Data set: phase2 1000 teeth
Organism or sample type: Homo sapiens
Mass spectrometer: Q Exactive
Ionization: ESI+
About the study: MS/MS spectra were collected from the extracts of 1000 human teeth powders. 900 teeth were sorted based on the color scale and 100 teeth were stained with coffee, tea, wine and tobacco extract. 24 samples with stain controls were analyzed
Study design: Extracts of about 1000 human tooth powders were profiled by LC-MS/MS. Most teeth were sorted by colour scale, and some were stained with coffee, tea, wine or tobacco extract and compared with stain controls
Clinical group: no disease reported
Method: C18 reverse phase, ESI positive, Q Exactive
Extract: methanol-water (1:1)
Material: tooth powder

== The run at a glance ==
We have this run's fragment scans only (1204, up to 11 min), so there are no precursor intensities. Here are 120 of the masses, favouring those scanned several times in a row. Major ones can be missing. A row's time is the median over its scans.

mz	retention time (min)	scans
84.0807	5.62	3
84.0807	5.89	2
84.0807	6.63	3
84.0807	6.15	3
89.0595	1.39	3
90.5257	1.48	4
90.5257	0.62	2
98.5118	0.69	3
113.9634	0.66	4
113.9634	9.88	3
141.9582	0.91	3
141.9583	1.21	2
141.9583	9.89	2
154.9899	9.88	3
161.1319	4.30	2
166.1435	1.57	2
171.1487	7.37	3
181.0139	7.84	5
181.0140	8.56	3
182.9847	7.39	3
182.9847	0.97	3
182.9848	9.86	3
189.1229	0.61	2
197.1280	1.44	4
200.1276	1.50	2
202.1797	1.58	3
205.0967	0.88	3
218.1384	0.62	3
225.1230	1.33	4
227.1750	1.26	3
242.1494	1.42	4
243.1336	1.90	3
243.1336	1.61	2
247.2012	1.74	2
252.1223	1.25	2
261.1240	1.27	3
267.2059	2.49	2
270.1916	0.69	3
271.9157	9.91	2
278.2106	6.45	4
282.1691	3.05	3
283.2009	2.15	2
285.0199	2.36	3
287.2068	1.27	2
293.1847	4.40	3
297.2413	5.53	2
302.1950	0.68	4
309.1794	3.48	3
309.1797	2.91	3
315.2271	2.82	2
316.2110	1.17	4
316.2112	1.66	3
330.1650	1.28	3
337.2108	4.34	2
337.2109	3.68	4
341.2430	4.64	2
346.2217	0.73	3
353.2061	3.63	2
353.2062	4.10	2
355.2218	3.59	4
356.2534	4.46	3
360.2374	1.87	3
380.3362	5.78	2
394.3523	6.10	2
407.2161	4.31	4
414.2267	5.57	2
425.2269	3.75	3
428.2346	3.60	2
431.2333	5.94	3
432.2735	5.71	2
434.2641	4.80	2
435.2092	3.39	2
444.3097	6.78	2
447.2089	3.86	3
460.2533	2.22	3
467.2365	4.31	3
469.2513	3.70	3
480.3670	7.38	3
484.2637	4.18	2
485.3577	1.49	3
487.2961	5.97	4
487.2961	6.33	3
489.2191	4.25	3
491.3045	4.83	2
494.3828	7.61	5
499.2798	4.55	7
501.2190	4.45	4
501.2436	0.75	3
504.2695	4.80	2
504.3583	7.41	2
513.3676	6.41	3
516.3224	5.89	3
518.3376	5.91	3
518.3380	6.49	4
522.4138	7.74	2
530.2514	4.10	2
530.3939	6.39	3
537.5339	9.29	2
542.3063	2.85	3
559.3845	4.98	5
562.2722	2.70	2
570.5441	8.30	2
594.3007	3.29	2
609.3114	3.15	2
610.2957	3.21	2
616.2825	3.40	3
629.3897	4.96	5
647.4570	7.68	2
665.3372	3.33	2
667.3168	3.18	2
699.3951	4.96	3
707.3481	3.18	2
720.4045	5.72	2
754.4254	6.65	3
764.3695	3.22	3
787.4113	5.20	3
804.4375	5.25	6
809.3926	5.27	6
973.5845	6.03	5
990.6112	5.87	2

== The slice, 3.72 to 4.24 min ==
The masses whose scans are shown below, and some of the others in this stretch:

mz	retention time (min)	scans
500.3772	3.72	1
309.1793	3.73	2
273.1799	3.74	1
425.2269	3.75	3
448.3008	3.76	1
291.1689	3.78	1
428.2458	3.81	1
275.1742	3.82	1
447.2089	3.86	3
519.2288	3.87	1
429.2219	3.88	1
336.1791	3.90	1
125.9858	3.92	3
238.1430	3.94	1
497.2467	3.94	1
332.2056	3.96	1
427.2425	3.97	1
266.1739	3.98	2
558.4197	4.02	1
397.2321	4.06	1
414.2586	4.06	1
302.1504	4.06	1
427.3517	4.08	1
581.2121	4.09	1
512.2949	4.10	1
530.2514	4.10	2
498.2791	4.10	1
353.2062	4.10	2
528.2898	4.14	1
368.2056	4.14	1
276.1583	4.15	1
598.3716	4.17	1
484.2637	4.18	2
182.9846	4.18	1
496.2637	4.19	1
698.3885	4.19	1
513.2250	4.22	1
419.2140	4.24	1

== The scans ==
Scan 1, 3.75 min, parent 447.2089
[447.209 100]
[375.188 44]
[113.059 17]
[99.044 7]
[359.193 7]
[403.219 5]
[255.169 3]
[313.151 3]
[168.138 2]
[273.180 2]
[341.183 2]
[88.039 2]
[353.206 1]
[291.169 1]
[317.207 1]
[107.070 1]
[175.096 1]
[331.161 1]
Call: Losses from the precursor: CO2 to 403.219. Fragments with one fitting formula: 113.059 C6H9O2+, 99.044 C5H7O2+. Candidate ion formulas, none certain: C21H32N2NaO7+, score 0.50. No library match.

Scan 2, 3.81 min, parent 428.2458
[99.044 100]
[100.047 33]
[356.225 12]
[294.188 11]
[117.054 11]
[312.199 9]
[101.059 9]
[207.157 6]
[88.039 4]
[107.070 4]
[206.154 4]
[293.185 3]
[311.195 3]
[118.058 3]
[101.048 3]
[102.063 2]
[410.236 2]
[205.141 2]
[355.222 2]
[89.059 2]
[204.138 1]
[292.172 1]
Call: Fragments with one fitting formula: 117.054 C5H9O3+, 101.059 C5H9O2+, 99.044 C5H7O2+. No formula scored well. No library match.

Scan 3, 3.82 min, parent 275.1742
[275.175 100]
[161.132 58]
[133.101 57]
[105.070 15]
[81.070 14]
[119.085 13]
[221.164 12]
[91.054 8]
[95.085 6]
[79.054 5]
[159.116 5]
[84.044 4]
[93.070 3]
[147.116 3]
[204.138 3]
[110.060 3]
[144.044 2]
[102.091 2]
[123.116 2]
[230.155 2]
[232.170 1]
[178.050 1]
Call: Ion C16H23N2O2+, likely [M+H]+ of C16H22N2O2; structure open.
Structure candidates for C16H22N2O2 [M+H]+, most likely first: 0.18 CC1=C2C3OC(=O)C4(CCN=N4)C3CCC2(C)CCC1; 0.08 C=C1CCCC2(C)CCC3C(OC(=O)C34CCN=N4)C12; 0.05 CC1=CCCC2(C)CCC3C(OC(=O)C34CCN=N4)C12; 0.69 something else
Peak formulas, by exact mass: 275.175 = precursor; 221.164 = C13H21N2O+; 204.138 = C13H18NO+; 161.132 = C12H17+; 159.116 = C12H15+; 147.116 = C11H15+; 133.101 = C10H13+; 119.085 = C9H11+; 110.060 = C6H8NO+; 105.070 = C8H9+; 95.085 = C7H11+; 93.070 = C7H9+; 91.054 = C7H7+; 84.044 = C4H6NO+; 81.070 = C6H9+; 79.054 = C6H7+

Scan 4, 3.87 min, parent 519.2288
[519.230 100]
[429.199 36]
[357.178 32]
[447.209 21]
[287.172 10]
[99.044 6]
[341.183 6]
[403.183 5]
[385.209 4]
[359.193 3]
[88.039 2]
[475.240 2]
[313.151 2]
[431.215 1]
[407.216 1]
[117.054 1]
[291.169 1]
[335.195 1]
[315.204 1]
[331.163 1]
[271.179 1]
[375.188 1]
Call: Best ion formula, uncertain: C24H36N2NaO9+.
Peak formulas, by exact mass: 519.230 = precursor; 475.240 = C23H36N2NaO7+; 447.209 = C21H32N2NaO7+; 431.215 = C21H32N2NaO6+; 429.199 = C21H30N2NaO6+; 403.183 = C19H28N2NaO6+; 385.209 = C20H30N2NaO4+; 359.193 = C18H28N2NaO4+; 357.178 = C18H26N2NaO4+; 341.183 = C18H26N2NaO3+; 313.151 = C16H22N2NaO3+; 287.172 = C15H24N2NaO2+; 99.044 = C5H7O2+; 88.039 = C3H6NO2+

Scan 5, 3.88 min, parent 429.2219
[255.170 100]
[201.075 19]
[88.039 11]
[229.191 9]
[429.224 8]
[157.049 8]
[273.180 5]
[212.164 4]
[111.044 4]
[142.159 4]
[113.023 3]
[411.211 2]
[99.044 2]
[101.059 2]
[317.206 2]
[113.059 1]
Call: Ion C20H33N2O8+, likely [M+H]+ of C20H32N2O8; structure open.
Peak formulas, by exact mass: 429.224 = precursor; 273.180 = C13H25N2O4+; 255.170 = C13H23N2O3+; 229.191 = C12H25N2O2+; 212.164 = C12H22NO2+; 201.075 = C9H13O5+; 157.049 = C7H9O4+; 88.039 = C3H6NO2+

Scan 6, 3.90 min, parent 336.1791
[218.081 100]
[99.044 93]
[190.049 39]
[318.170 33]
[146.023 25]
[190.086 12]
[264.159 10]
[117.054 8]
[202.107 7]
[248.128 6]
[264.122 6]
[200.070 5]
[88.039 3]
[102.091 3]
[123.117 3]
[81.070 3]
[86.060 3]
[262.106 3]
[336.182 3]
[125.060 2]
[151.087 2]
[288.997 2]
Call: Ion C18H26NO5+, likely [M+H]+ of C18H25NO5; structure open.
Peak formulas, by exact mass: 336.182 = precursor; 318.170 = C18H24NO4+; 264.159 = C15H22NO3+; 264.122 = C14H18NO4+; 248.128 = C14H18NO3+; 218.081 = C12H12NO3+; 202.107 = C9H16NO4+; 190.086 = C11H12NO2+; 190.049 = C10H8NO3+; 117.054 = C5H9O3+; 99.044 = C5H7O2+

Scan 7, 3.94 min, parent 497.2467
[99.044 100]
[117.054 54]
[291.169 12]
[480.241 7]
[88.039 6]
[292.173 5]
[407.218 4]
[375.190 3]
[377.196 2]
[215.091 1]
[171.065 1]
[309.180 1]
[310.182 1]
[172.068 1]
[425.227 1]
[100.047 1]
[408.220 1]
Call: Fragments with one fitting formula: 117.054 C5H9O3+, 99.044 C5H7O2+, 88.039 C3H6NO2+. No formula scored well. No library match.

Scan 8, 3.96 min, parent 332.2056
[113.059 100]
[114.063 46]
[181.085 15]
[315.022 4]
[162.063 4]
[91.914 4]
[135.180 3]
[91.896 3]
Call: Best ion formula, uncertain: C16H30NO6+. A better scan would help confirm this.
Peak formulas, by exact mass: 181.085 = C10H13O3+; 113.059 = C6H9O2+

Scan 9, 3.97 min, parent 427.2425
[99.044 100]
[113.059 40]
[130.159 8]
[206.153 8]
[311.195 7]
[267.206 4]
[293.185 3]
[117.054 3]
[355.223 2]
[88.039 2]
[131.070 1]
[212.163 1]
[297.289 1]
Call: Best ion formula, uncertain: C21H35N2O7+. Another ion of the same compound would help confirm this.
Peak formulas, by exact mass: 311.195 = C16H27N2O4+; 206.153 = C13H20NO+; 130.159 = C8H20N+; 113.059 = C6H9O2+; 99.044 = C5H7O2+

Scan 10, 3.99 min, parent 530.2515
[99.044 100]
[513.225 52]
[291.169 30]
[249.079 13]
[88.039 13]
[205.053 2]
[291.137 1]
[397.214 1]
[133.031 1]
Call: Formula only (level 4): ion C24H40N3O8S+; adduct uncertain.
Peak formulas, by exact mass: 513.225 = C24H37N2O8S+; 291.169 = C16H23N2O3+; 249.079 = C10H17O5S+; 99.044 = C5H7O2+; 88.039 = C3H6NO2+

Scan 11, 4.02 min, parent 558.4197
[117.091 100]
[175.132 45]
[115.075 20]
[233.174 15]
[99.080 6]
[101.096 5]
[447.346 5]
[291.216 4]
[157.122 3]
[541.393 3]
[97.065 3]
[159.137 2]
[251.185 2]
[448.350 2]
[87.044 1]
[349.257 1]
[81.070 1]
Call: Tentatively PPG (9), CC(O)COC(C)COC(C)COC(C)COC(C)COC(C)COC(C)COC(C)COC(C)CO (C27H56O10, [M+NH4]+). Class: Organooxygen compounds.
Structure candidates for C27H56O10 [M+NH4]+, most likely first: 0.67 PPG (9), CC(O)COC(C)COC(C)COC(C)COC(C)COC(C)COC(C)COC(C)COC(C)CO; 0.33 something else
Peak formulas, by exact mass: 233.174 = C12H25O4+; 175.132 = C9H19O3+; 117.091 = C6H13O2+; 115.075 = C6H11O2+; 101.096 = C6H13O+; 99.080 = C6H11O+

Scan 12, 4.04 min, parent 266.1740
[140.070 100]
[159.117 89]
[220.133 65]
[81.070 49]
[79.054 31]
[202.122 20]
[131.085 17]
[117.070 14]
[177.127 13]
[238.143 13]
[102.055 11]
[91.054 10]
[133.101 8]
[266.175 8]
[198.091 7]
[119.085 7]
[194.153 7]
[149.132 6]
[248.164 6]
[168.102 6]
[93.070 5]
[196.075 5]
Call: Ion formula C15H24NO3+; adduct and structure open.
Peak formulas, by exact mass: 266.175 = precursor; 248.164 = C15H22NO2+; 238.143 = C13H20NO3+; 220.133 = C13H18NO2+; 202.122 = C13H16NO+; 194.153 = C12H20NO+; 177.127 = C12H17O+; 168.102 = C9H14NO2+; 159.117 = C12H15+; 149.132 = C11H17+; 140.070 = C7H10NO2+; 133.101 = C10H13+; 131.085 = C10H11+; 119.085 = C9H11+; 117.070 = C9H9+; 102.055 = C4H8NO2+; 93.070 = C7H9+; 91.054 = C7H7+; 81.070 = C6H9+; 79.054 = C6H7+

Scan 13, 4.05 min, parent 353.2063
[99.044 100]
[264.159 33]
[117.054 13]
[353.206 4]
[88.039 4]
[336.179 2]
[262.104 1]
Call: Best ion formula, uncertain: C18H29N2O5+.
Peak formulas, by exact mass: 353.206 = precursor; 264.159 = C15H22NO3+; 117.054 = C5H9O3+; 99.044 = C5H7O2+

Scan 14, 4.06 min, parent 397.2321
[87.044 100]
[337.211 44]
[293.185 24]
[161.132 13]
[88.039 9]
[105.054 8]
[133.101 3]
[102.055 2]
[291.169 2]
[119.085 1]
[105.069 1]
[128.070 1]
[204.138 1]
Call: Best ion formula, uncertain: C20H33N2O6+.
Peak formulas, by exact mass: 337.211 = C18H29N2O4+; 293.185 = C16H25N2O3+; 161.132 = C12H17+; 105.054 = C4H9O3+; 88.039 = C3H6NO2+; 87.044 = C4H7O2+

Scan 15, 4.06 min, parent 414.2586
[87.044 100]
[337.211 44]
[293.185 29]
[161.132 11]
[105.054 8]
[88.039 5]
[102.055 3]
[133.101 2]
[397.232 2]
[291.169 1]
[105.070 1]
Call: Best formula C20H35N3O6 as [M+H]+; not identified further.
Peak formulas, by exact mass: 337.211 = C18H29N2O4+; 293.185 = C16H25N2O3+; 161.132 = C12H17+; 105.054 = C4H9O3+; 88.039 = C3H6NO2+; 87.044 = C4H7O2+

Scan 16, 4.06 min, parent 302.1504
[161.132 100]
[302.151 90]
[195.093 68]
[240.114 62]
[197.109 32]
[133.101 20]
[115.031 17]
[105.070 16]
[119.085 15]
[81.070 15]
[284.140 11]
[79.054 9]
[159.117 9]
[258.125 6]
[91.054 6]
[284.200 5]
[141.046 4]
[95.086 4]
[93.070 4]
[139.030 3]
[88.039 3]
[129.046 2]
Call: Ion C15H25ClNO3+, likely [M+H]+ of C15H24ClNO3; structure open.
Peak formulas, by exact mass: 302.151 = precursor; 284.140 = C15H23ClNO2+; 258.125 = C13H21ClNO2+; 240.114 = C13H19ClNO+; 197.109 = C12H18Cl+; 195.093 = C12H16Cl+; 161.132 = C12H17+; 159.117 = C12H15+; 141.046 = C8H10Cl+; 133.101 = C10H13+; 119.085 = C9H11+; 115.031 = C6H8Cl+; 105.070 = C8H9+; 91.054 = C7H7+; 81.070 = C6H9+; 79.054 = C6H7+

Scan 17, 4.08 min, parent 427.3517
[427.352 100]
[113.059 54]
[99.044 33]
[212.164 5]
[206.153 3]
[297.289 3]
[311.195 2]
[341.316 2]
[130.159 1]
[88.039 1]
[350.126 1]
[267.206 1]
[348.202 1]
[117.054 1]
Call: Best ion formula, uncertain: C24H47N2O4+.
Peak formulas, by exact mass: 427.352 = precursor; 297.289 = C18H37N2O+; 212.164 = C12H22NO2+; 206.153 = C13H20NO+; 113.059 = C6H9O2+; 99.044 = C5H7O2+

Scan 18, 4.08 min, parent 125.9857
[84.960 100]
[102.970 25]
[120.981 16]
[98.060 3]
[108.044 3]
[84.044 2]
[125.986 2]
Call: Probably not a sample metabolite as such: calcium adduct ion, CaC3H4NO2+.

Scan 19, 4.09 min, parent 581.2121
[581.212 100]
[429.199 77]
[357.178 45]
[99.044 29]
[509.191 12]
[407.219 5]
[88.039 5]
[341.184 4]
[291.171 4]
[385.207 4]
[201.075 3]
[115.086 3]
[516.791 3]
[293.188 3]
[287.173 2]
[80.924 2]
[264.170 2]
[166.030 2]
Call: Fragments with one fitting formula: 99.044 C5H7O2+, 88.039 C3H6NO2+. No formula scored well. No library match.

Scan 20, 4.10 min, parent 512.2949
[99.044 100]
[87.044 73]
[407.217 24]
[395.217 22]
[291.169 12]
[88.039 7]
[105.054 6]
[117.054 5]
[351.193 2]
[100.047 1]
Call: Candidate ion formulas, none certain: C25H42N3O8+, score 0.61. If right, neutral C25H41N3O8, [M+H]+. If C25H42N3O8+: fragments: 407.217 C21H31N2O6+, 395.217 C20H31N2O6+, 291.169 C16H23N2O3+, 117.054 C5H9O3+, 105.054 C4H9O3+, 99.044 C5H7O2+, 88.039 C3H6NO2+, 87.044 C4H7O2+. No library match.

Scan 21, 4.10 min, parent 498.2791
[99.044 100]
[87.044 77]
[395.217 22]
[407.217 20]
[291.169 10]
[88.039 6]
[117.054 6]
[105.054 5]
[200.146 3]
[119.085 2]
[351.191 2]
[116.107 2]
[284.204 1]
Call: Losses from the precursor: C3H9NO2 to 407.217. Candidate ion formulas, none certain: C24H40N3O8+, score 0.62. If right, neutral C24H39N3O8, [M+H]+. If C24H40N3O8+: assigned product ions: 407.217 C21H31N2O6+, 395.217 C20H31N2O6+, 291.169 C16H23N2O3+, 117.054 C5H9O3+, 105.054 C4H9O3+, 99.044 C5H7O2+, 88.039 C3H6NO2+, 87.044 C4H7O2+. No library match.

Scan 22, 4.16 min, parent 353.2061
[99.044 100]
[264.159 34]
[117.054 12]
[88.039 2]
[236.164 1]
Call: Best ion formula, uncertain: C18H29N2O5+.
Peak formulas, by exact mass: 264.159 = C15H22NO3+; 117.054 = C5H9O3+; 99.044 = C5H7O2+

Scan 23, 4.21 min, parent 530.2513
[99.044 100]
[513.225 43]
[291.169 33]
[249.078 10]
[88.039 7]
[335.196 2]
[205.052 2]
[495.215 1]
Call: Losses from the precursor: NH3 to 513.225. Candidate ion formulas, none certain: C24H40N3O8S+, score 0.87. If C24H40N3O8S+: assigned product ions: 513.225 C24H37N2O8S+, 291.169 C16H23N2O3+, 249.078 C10H17O5S+, 99.044 C5H7O2+, 88.039 C3H6NO2+. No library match.

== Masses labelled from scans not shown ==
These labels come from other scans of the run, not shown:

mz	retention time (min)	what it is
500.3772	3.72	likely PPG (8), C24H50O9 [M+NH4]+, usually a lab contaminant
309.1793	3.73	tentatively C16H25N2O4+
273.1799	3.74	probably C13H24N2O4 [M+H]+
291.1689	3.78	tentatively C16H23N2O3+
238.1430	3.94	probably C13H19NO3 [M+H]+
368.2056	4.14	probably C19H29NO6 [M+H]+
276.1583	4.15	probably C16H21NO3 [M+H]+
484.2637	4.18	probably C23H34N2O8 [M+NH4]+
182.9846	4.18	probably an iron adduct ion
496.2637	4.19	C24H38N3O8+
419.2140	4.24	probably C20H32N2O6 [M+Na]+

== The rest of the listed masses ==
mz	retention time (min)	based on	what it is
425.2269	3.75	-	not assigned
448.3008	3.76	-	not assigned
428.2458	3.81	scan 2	not assigned
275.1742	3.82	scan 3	probably C16H22N2O2 [M+H]+
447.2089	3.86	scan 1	not assigned
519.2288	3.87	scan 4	tentatively C24H36N2NaO9+
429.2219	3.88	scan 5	probably C20H32N2O8 [M+H]+
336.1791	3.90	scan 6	probably C18H25NO5 [M+H]+
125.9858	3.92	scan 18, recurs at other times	probably a calcium adduct ion (perhaps background, or a peak's tail)
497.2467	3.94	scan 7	not assigned
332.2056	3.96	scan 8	tentatively C16H30NO6+
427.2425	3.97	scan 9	tentatively C21H35N2O7+
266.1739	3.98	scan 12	C15H24NO3+
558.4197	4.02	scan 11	tentatively PPG (9), C27H56O10 [M+NH4]+, usually a lab contaminant
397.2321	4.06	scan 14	tentatively C20H33N2O6+
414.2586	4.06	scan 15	probably C20H35N3O6 [M+H]+
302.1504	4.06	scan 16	probably C15H24ClNO3 [M+H]+
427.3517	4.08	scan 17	tentatively C24H47N2O4+
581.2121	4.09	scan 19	not assigned
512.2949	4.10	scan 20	not assigned
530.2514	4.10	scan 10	C24H40N3O8S+
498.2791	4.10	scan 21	not assigned
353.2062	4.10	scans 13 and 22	tentatively C18H29N2O5+
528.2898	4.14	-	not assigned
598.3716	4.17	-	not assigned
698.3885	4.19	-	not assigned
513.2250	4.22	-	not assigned